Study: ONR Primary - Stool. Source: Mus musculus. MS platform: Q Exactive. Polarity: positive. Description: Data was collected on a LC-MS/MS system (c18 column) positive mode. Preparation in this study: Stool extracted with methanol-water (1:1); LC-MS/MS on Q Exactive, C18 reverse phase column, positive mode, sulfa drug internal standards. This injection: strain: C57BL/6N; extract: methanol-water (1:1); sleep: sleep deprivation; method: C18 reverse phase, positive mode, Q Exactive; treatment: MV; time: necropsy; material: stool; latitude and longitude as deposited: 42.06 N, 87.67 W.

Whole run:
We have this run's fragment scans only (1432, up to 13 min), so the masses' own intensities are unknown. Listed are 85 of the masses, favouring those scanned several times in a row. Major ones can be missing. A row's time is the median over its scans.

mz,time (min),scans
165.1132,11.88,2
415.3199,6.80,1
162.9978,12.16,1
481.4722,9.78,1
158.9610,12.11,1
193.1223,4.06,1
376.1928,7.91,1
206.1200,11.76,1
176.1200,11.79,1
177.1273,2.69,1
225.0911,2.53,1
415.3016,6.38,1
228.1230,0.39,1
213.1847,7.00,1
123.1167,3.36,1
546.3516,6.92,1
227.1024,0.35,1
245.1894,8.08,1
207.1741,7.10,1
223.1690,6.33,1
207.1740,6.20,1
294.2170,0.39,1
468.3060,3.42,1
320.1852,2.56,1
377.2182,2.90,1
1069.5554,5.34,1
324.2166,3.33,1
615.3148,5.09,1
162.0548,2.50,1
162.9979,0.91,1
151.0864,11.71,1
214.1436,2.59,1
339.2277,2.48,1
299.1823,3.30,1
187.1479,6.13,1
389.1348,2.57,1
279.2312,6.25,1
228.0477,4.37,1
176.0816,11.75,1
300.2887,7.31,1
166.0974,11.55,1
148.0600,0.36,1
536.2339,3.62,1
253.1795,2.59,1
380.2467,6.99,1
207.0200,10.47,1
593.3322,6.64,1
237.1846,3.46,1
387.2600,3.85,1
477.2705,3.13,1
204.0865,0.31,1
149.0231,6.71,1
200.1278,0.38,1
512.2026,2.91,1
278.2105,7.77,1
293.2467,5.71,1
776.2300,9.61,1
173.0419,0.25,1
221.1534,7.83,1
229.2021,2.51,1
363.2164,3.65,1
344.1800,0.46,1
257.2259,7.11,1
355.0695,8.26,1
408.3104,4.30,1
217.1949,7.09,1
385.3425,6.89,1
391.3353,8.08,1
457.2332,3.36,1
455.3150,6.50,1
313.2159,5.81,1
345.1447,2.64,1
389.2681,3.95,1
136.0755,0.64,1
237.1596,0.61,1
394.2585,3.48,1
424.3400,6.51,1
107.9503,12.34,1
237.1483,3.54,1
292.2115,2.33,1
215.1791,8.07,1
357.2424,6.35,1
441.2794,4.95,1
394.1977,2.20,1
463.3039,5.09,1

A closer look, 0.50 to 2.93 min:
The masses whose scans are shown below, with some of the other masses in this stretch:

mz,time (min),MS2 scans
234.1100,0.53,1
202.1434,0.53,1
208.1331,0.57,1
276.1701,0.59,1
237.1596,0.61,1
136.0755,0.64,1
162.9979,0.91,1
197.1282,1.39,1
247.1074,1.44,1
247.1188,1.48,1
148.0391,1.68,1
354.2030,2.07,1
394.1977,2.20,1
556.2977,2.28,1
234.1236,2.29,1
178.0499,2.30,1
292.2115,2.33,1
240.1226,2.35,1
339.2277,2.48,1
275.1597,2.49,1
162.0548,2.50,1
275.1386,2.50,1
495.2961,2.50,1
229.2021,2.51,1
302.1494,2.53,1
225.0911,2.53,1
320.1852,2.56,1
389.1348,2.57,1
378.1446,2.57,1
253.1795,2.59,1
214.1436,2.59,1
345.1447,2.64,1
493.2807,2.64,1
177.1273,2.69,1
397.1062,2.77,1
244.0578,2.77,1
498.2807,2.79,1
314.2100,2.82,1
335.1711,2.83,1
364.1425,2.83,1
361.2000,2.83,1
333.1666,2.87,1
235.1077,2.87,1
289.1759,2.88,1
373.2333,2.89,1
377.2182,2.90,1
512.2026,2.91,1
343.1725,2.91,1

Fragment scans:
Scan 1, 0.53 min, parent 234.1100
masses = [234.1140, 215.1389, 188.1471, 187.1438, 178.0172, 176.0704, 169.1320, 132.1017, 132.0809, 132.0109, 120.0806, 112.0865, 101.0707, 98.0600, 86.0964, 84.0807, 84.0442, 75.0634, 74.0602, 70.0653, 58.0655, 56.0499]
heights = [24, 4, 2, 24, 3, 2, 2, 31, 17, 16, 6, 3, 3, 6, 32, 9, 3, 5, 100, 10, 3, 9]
Ion formula C11H17NNaO3+; adduct and structure open. This ion alone may not settle the call.
Peak formulas, by exact mass:
- 56.0499 = C3H6N+
- 70.0653 = C4H8N+
- 74.0602 = C3H8NO+
- 84.0807 = C5H10N+
- 86.0964 = C5H12N+
- 98.0600 = C5H8NO+
- 120.0806 = C8H10N+
- 132.0809 = C9H10N+
- 132.1017 = C6H14NO2+

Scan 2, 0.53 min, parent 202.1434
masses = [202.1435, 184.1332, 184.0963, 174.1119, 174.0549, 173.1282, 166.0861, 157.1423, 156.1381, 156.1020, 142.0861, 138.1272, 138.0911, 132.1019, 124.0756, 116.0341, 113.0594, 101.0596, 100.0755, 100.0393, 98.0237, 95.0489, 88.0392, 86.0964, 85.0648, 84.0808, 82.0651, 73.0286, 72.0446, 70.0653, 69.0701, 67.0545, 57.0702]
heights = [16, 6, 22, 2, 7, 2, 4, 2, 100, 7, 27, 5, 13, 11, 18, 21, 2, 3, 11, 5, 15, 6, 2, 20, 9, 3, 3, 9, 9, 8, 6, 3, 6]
Level 3: related to the [M+H]+ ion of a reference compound, CCC=CC(=O)NC(C(=O)O)C(C)C, with +H2 (+2.0157 Da). Likely C10H19NO3, observed as [M+H]+. The link is tentative.
Peak formulas, by exact mass:
- 57.0702 = C4H9+
- 70.0653 = C4H8N+
- 82.0651 = C5H8N+
- 84.0808 = C5H10N+
- 85.0648 = C5H9O+
- 86.0964 = C5H12N+
- 98.0237 = C4H4NO2+
- 100.0393 = C4H6NO2+
- 100.0755 = C5H10NO+
- 101.0596 = C5H9O2+
- 124.0756 = C7H10NO+
- 138.0911 = C8H12NO+
- 142.0861 = C7H12NO2+ (loss of C3H8O)
- 156.1020 = C8H14NO2+ (loss of C2H6O)
- 156.1381 = C9H18NO+ (loss of CH2O2)
- 184.1332 = C10H18NO2+ (loss of H2O)
- 202.1435 = C10H20NO3+ precursor

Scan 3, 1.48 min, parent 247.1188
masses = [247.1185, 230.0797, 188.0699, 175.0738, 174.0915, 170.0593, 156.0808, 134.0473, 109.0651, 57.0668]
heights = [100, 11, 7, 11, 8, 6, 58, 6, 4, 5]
Level 4: C12H15N4O2+.
Peak formulas, by exact mass:
- 109.0651 = C7H9O+
- 134.0473 = C7H6N2O+•
- 156.0808 = C11H10N+ (loss of CH5N3O2)
- 170.0593 = C11H8NO+ (loss of CH7N3O)
- 174.0915 = C11H12NO+ (loss of CH3N3O)
- 175.0738 = C9H9N3O+•
- 188.0699 = C11H10NO2+ (loss of CH5N3)
- 247.1185 = C12H15N4O2+ precursor

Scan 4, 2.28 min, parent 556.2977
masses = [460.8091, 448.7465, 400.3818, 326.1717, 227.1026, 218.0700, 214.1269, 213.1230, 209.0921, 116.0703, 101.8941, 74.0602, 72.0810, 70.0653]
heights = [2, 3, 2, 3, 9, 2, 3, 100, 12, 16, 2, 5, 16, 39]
Ion formula C25H42N5O9+; adduct and structure open. Class: Polypeptides.
Peak formulas, by exact mass:
- 70.0653 = C4H8N+
- 72.0810 = C4H10N+
- 74.0602 = C3H8NO+
- 116.0703 = C5H10NO2+
- 209.0921 = C10H13N2O3+
- 213.1230 = C10H17N2O3+
- 227.1026 = C10H15N2O4+

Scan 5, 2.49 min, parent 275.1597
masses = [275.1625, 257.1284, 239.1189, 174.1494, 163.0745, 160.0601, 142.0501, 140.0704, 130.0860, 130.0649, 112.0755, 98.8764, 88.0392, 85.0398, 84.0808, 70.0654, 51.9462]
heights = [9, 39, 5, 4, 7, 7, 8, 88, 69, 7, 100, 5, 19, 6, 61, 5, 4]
Ion formula C12H23N2O5+; adduct and structure open. Class: Carboxylic acids and derivatives.
Peak formulas, by exact mass:
- 70.0654 = C4H8N+
- 84.0808 = C5H10N+
- 85.0398 = C3H5N2O+
- 88.0392 = C3H6NO2+
- 112.0755 = C6H10NO+
- 130.0649 = C9H8N+
- 130.0860 = C6H12NO2+
- 140.0704 = C7H10NO2+
- 142.0501 = C6H8NO3+
- 160.0601 = C6H10NO4+
- 163.0745 = C10H11O2+
- 174.1494 = C9H20NO2+
- 275.1625 = C12H23N2O5+ precursor

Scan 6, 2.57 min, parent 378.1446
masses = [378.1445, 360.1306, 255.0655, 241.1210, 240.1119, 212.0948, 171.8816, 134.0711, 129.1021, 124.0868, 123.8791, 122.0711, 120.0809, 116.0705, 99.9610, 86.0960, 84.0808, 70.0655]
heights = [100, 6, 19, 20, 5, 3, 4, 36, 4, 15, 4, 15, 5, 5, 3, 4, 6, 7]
Level 4: C21H19N3O4 | [M+H]+.
Peak formulas, by exact mass:
- 70.0655 = C4H8N+
- 84.0808 = C5H10N+
- 86.0960 = C5H12N+
- 116.0705 = C5H10NO2+
- 120.0809 = C8H10N+
- 122.0711 = C6H8N3+
- 124.0868 = C6H10N3+
- 134.0711 = C7H8N3+
- 240.1119 = C14H14N3O+
- 241.1210 = C14H15N3O+•
- 255.0655 = C15H11O4+
- 378.1445 = C21H20N3O4+ precursor

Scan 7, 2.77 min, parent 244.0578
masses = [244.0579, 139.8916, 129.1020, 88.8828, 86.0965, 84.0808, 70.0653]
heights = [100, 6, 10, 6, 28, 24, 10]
Tentative composition C11H11NNaO4+. This ion alone may not settle the call.

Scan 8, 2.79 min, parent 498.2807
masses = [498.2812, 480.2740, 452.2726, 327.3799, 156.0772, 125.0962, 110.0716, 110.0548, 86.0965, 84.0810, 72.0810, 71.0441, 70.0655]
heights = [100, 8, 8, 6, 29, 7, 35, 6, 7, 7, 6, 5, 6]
Tentative composition C24H40N3O8+. Class: Carboxylic acids and derivatives. A better scan would help confirm this.
Peak formulas, by exact mass:
- 70.0655 = C4H8N+
- 72.0810 = C4H10N+
- 84.0810 = C5H10N+
- 86.0965 = C5H12N+
- 110.0716 = C5H8N3+
- 125.0962 = C8H13O+
- 156.0772 = C6H10N3O2+
- 498.2812 = C24H40N3O8+ precursor

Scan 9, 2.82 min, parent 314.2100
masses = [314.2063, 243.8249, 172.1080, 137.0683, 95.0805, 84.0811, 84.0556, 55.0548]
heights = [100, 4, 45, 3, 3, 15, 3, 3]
Small ions: 84.0811 C5H10N+, 84.0556 C3H6N3+, 55.0548 C4H7+. Formula: undetermined. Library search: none.

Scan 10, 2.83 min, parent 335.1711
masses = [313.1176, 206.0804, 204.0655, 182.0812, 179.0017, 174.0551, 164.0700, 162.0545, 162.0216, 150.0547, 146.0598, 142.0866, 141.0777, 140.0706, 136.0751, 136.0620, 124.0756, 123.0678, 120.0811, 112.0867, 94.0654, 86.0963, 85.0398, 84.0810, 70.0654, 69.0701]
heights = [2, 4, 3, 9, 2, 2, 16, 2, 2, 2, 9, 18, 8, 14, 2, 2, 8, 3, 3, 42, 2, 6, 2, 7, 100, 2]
Tentative composition C15H28NO5S+. What was isolated is the M+1 isotope of that ion.

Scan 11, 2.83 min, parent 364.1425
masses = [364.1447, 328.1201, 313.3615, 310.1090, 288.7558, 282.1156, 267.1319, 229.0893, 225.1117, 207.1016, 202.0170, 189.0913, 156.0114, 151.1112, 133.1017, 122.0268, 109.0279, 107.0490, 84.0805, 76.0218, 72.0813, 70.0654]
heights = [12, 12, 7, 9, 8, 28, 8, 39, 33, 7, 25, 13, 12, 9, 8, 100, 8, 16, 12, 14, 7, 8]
Likely formula C15H25NO7S ([M+H]+, ion C15H26NO7S+). Class: Carboxylic acids and derivatives.
Peak formulas, by exact mass:
- 70.0654 = C4H8N+
- 72.0813 = C4H10N+
- 76.0218 = C2H6NS+
- 84.0805 = C5H10N+
- 107.0490 = C7H7O+
- 109.0279 = C6H5O2+
- 122.0268 = C3H8NO2S+
- 133.1017 = C10H13+
- 151.1112 = C10H15O+
- 156.0114 = C6H6NO2S+
- 189.0913 = C12H13O2+
- 202.0170 = C7H8NO4S+
- 207.1016 = C12H15O3+
- 225.1117 = C12H17O4+
- 229.0893 = C11H17O3S+
- 282.1156 = C14H20NO3S+
- 328.1201 = C15H22NO5S+ (loss of 2 H2O)
- 364.1447 = C15H26NO7S+ precursor

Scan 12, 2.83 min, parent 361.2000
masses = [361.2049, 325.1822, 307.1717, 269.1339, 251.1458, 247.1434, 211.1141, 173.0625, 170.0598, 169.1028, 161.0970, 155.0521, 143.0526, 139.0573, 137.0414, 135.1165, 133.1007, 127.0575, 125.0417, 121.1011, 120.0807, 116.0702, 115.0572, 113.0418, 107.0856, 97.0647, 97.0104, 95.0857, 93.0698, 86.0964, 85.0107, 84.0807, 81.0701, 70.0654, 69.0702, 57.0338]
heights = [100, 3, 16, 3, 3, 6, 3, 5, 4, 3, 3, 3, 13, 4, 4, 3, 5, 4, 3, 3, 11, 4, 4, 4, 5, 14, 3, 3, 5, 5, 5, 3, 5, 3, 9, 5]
Small ions: 135.1165 C10H15+, 133.1007 C10H13+, 121.1011 C9H13+, 120.0807 C8H10N+, 116.0702 C5H10NO2+, 107.0856 C8H11+, 97.0647 C6H9O+, 95.0857 C7H11+, 93.0698 C7H9+, 86.0964 C5H12N+, 84.0807 C5H10N+, 81.0701 C6H9+, 70.0654 C4H8N+, 69.0702 C5H9+, 57.0338 C3H5O+. Formula: undetermined. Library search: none.

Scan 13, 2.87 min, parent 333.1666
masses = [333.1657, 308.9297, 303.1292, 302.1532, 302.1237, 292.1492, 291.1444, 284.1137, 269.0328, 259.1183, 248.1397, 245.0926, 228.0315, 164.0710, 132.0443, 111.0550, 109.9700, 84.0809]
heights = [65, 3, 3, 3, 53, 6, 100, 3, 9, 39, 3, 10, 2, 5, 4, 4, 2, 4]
Tentative composition C15H21N6O3+. A better scan would help confirm this.
Peak formulas, by exact mass:
- 84.0809 = C5H10N+
- 164.0710 = C9H10NO2+
- 245.0926 = C13H13N2O3+ (loss of C2H8N4)
- 259.1183 = C13H15N4O2+ (loss of C2H6N2O)
- 291.1444 = C14H19N4O3+ (loss of CH2N2)
- 302.1237 = C14H16N5O3+ (loss of CH5N)
- 333.1657 = C15H21N6O3+ precursor

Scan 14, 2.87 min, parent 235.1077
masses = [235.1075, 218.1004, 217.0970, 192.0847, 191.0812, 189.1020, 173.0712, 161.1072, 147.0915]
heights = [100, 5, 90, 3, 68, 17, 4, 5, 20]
[M+H]+ of C12H14N2O3; best candidate, uncertain: 4-(2-hydroxyethyl)-6,7-dimethyl-1H-quinoxaline-2,3-dione, Cc1cc2[nH]c(=O)c(=O)n(CCO)c2cc1C.
Structure candidates for C12H14N2O3 [M+H]+, most likely first:
- 4-(2-hydroxyethyl)-6,7-dimethyl-1H-quinoxaline-2,3-dione, Cc1cc2[nH]c(=O)c(=O)n(CCO)c2cc1C (0.56)
- something else (0.44)
Peak formulas, by exact mass:
- 147.0915 = C9H11N2+ (loss of C3H4O3)
- 161.1072 = C10H13N2+ (loss of C2H2O3)
- 173.0712 = C10H9N2O+ (loss of C2H6O2)
- 189.1020 = C11H13N2O+ (loss of CH2O2)
- 191.0812 = C10H11N2O2+ (loss of C2H4O)
- 217.0970 = C12H13N2O2+ (loss of H2O)
- 235.1075 = C12H15N2O3+ precursor

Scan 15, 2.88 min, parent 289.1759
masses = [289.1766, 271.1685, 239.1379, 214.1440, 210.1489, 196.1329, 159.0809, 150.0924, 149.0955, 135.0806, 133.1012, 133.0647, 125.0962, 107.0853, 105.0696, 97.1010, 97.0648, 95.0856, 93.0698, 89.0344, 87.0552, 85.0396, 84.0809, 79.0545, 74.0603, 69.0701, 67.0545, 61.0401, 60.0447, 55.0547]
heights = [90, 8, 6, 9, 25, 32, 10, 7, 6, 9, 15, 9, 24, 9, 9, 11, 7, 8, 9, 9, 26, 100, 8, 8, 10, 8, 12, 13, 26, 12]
Ranked ion formulas (unconfirmed): C13H25N2O5+, score 0.88. If right, neutral C13H24N2O5, [M+H]+. Under C13H25N2O5+: assigned product ions: 239.1379 C12H19N2O3+, 214.1440 C11H20NO3+, 210.1489 C12H20NO2+, 196.1329 C11H18NO2+, 159.0809 C11H11O+, 149.0955 C10H13O+, 135.0806 C9H11O+, 133.1012 C10H13+, 133.0647 C9H9O+, 125.0962 C8H13O+, 107.0853 C8H11+, 105.0696 C8H9+, 97.1010 C7H13+, 97.0648 C6H9O+, 95.0856 C7H11+, 93.0698 C7H9+, 89.0344 C2H5N2O2+, 87.0552 C3H7N2O+, 85.0396 C3H5N2O+, 84.0809 C5H10N+, 79.0545 C6H7+, 74.0603 C3H8NO+, 69.0701 C5H9+, 67.0545 C5H7+, 60.0447 C2H6NO+, 55.0547 C4H7+. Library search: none.

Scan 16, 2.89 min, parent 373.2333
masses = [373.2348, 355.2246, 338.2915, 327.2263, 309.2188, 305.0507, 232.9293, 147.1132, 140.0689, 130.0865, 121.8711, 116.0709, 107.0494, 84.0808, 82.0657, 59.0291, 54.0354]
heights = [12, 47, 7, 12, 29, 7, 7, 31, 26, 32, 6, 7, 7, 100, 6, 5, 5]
Likely formula C18H32N2O6 ([M+H]+, ion C18H33N2O6+). Class: Carboxylic acids and derivatives.
Peak formulas, by exact mass:
- 82.0657 = C5H8N+
- 84.0808 = C5H10N+
- 107.0494 = C7H7O+
- 116.0709 = C5H10NO2+
- 130.0865 = C6H12NO2+
- 147.1132 = C6H15N2O2+
- 327.2263 = C17H31N2O4+ (loss of CH2O2)
- 373.2348 = C18H33N2O6+ precursor

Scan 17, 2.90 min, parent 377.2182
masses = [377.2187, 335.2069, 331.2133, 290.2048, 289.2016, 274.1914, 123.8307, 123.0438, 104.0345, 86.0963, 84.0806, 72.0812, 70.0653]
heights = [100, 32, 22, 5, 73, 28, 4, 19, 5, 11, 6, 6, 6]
Neutral losses: C2H2O to 335.2069, CH2O2 to 331.2133. Ranked ion formulas (unconfirmed): C19H29N4O4+, score 0.85. If right, neutral C19H28N4O4, [M+H]+. Under C19H29N4O4+: assigned product ions: 335.2069 C17H27N4O3+, 331.2133 C18H27N4O2+, 289.2016 C16H25N4O+, 274.1914 C16H24N3O+, 123.0438 C7H7O2+, 104.0345 C3H6NO3+, 86.0963 C5H12N+, 84.0806 C5H10N+, 72.0812 C4H10N+, 70.0653 C4H8N+. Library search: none.

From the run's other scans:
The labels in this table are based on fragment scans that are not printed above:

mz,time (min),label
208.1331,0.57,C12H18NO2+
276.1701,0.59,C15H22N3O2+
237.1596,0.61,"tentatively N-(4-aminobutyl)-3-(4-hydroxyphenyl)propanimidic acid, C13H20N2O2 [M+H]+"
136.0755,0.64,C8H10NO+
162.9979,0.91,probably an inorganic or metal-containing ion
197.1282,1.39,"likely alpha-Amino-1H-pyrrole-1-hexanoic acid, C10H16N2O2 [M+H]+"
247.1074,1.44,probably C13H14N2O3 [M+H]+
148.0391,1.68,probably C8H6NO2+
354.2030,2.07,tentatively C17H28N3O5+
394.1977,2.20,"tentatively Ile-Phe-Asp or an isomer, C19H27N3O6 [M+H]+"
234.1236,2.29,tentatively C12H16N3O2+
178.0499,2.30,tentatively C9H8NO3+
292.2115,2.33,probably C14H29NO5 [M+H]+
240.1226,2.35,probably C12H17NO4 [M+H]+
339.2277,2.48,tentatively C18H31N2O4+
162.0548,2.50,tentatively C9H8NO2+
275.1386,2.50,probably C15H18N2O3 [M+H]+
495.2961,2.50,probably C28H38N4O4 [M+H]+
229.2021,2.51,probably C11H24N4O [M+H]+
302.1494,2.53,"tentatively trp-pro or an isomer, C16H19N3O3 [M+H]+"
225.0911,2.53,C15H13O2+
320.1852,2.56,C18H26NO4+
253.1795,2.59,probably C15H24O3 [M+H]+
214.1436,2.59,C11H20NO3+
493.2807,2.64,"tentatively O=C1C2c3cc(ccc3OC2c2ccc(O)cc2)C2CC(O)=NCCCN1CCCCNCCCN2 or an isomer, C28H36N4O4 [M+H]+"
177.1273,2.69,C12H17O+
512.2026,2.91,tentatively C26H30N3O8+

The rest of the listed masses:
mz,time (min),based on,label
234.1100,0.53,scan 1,probably C11H17NNaO3+
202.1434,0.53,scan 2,probably C10H19NO3 [M+H]+
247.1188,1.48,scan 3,C12H15N4O2+
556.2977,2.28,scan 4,C25H42N5O9+
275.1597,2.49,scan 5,C12H23N2O5+
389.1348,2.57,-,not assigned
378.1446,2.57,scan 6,probably C21H19N3O4 [M+H]+
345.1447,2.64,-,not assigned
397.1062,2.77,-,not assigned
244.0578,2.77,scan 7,tentatively C11H11NNaO4+
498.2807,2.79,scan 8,tentatively C24H40N3O8+
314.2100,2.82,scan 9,not assigned
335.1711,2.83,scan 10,perhaps an isotope peak of C15H28NO5S+
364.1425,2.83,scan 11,probably C15H25NO7S [M+H]+
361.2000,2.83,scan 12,not assigned
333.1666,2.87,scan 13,tentatively C15H21N6O3+
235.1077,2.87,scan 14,"tentatively 4-(2-hydroxyethyl)-6,7-dimethyl-1H-quinoxaline-2,3-dione, C12H14N2O3 [M+H]+"
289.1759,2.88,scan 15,not assigned
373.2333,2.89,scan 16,probably C18H32N2O6 [M+H]+
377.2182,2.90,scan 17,not assigned
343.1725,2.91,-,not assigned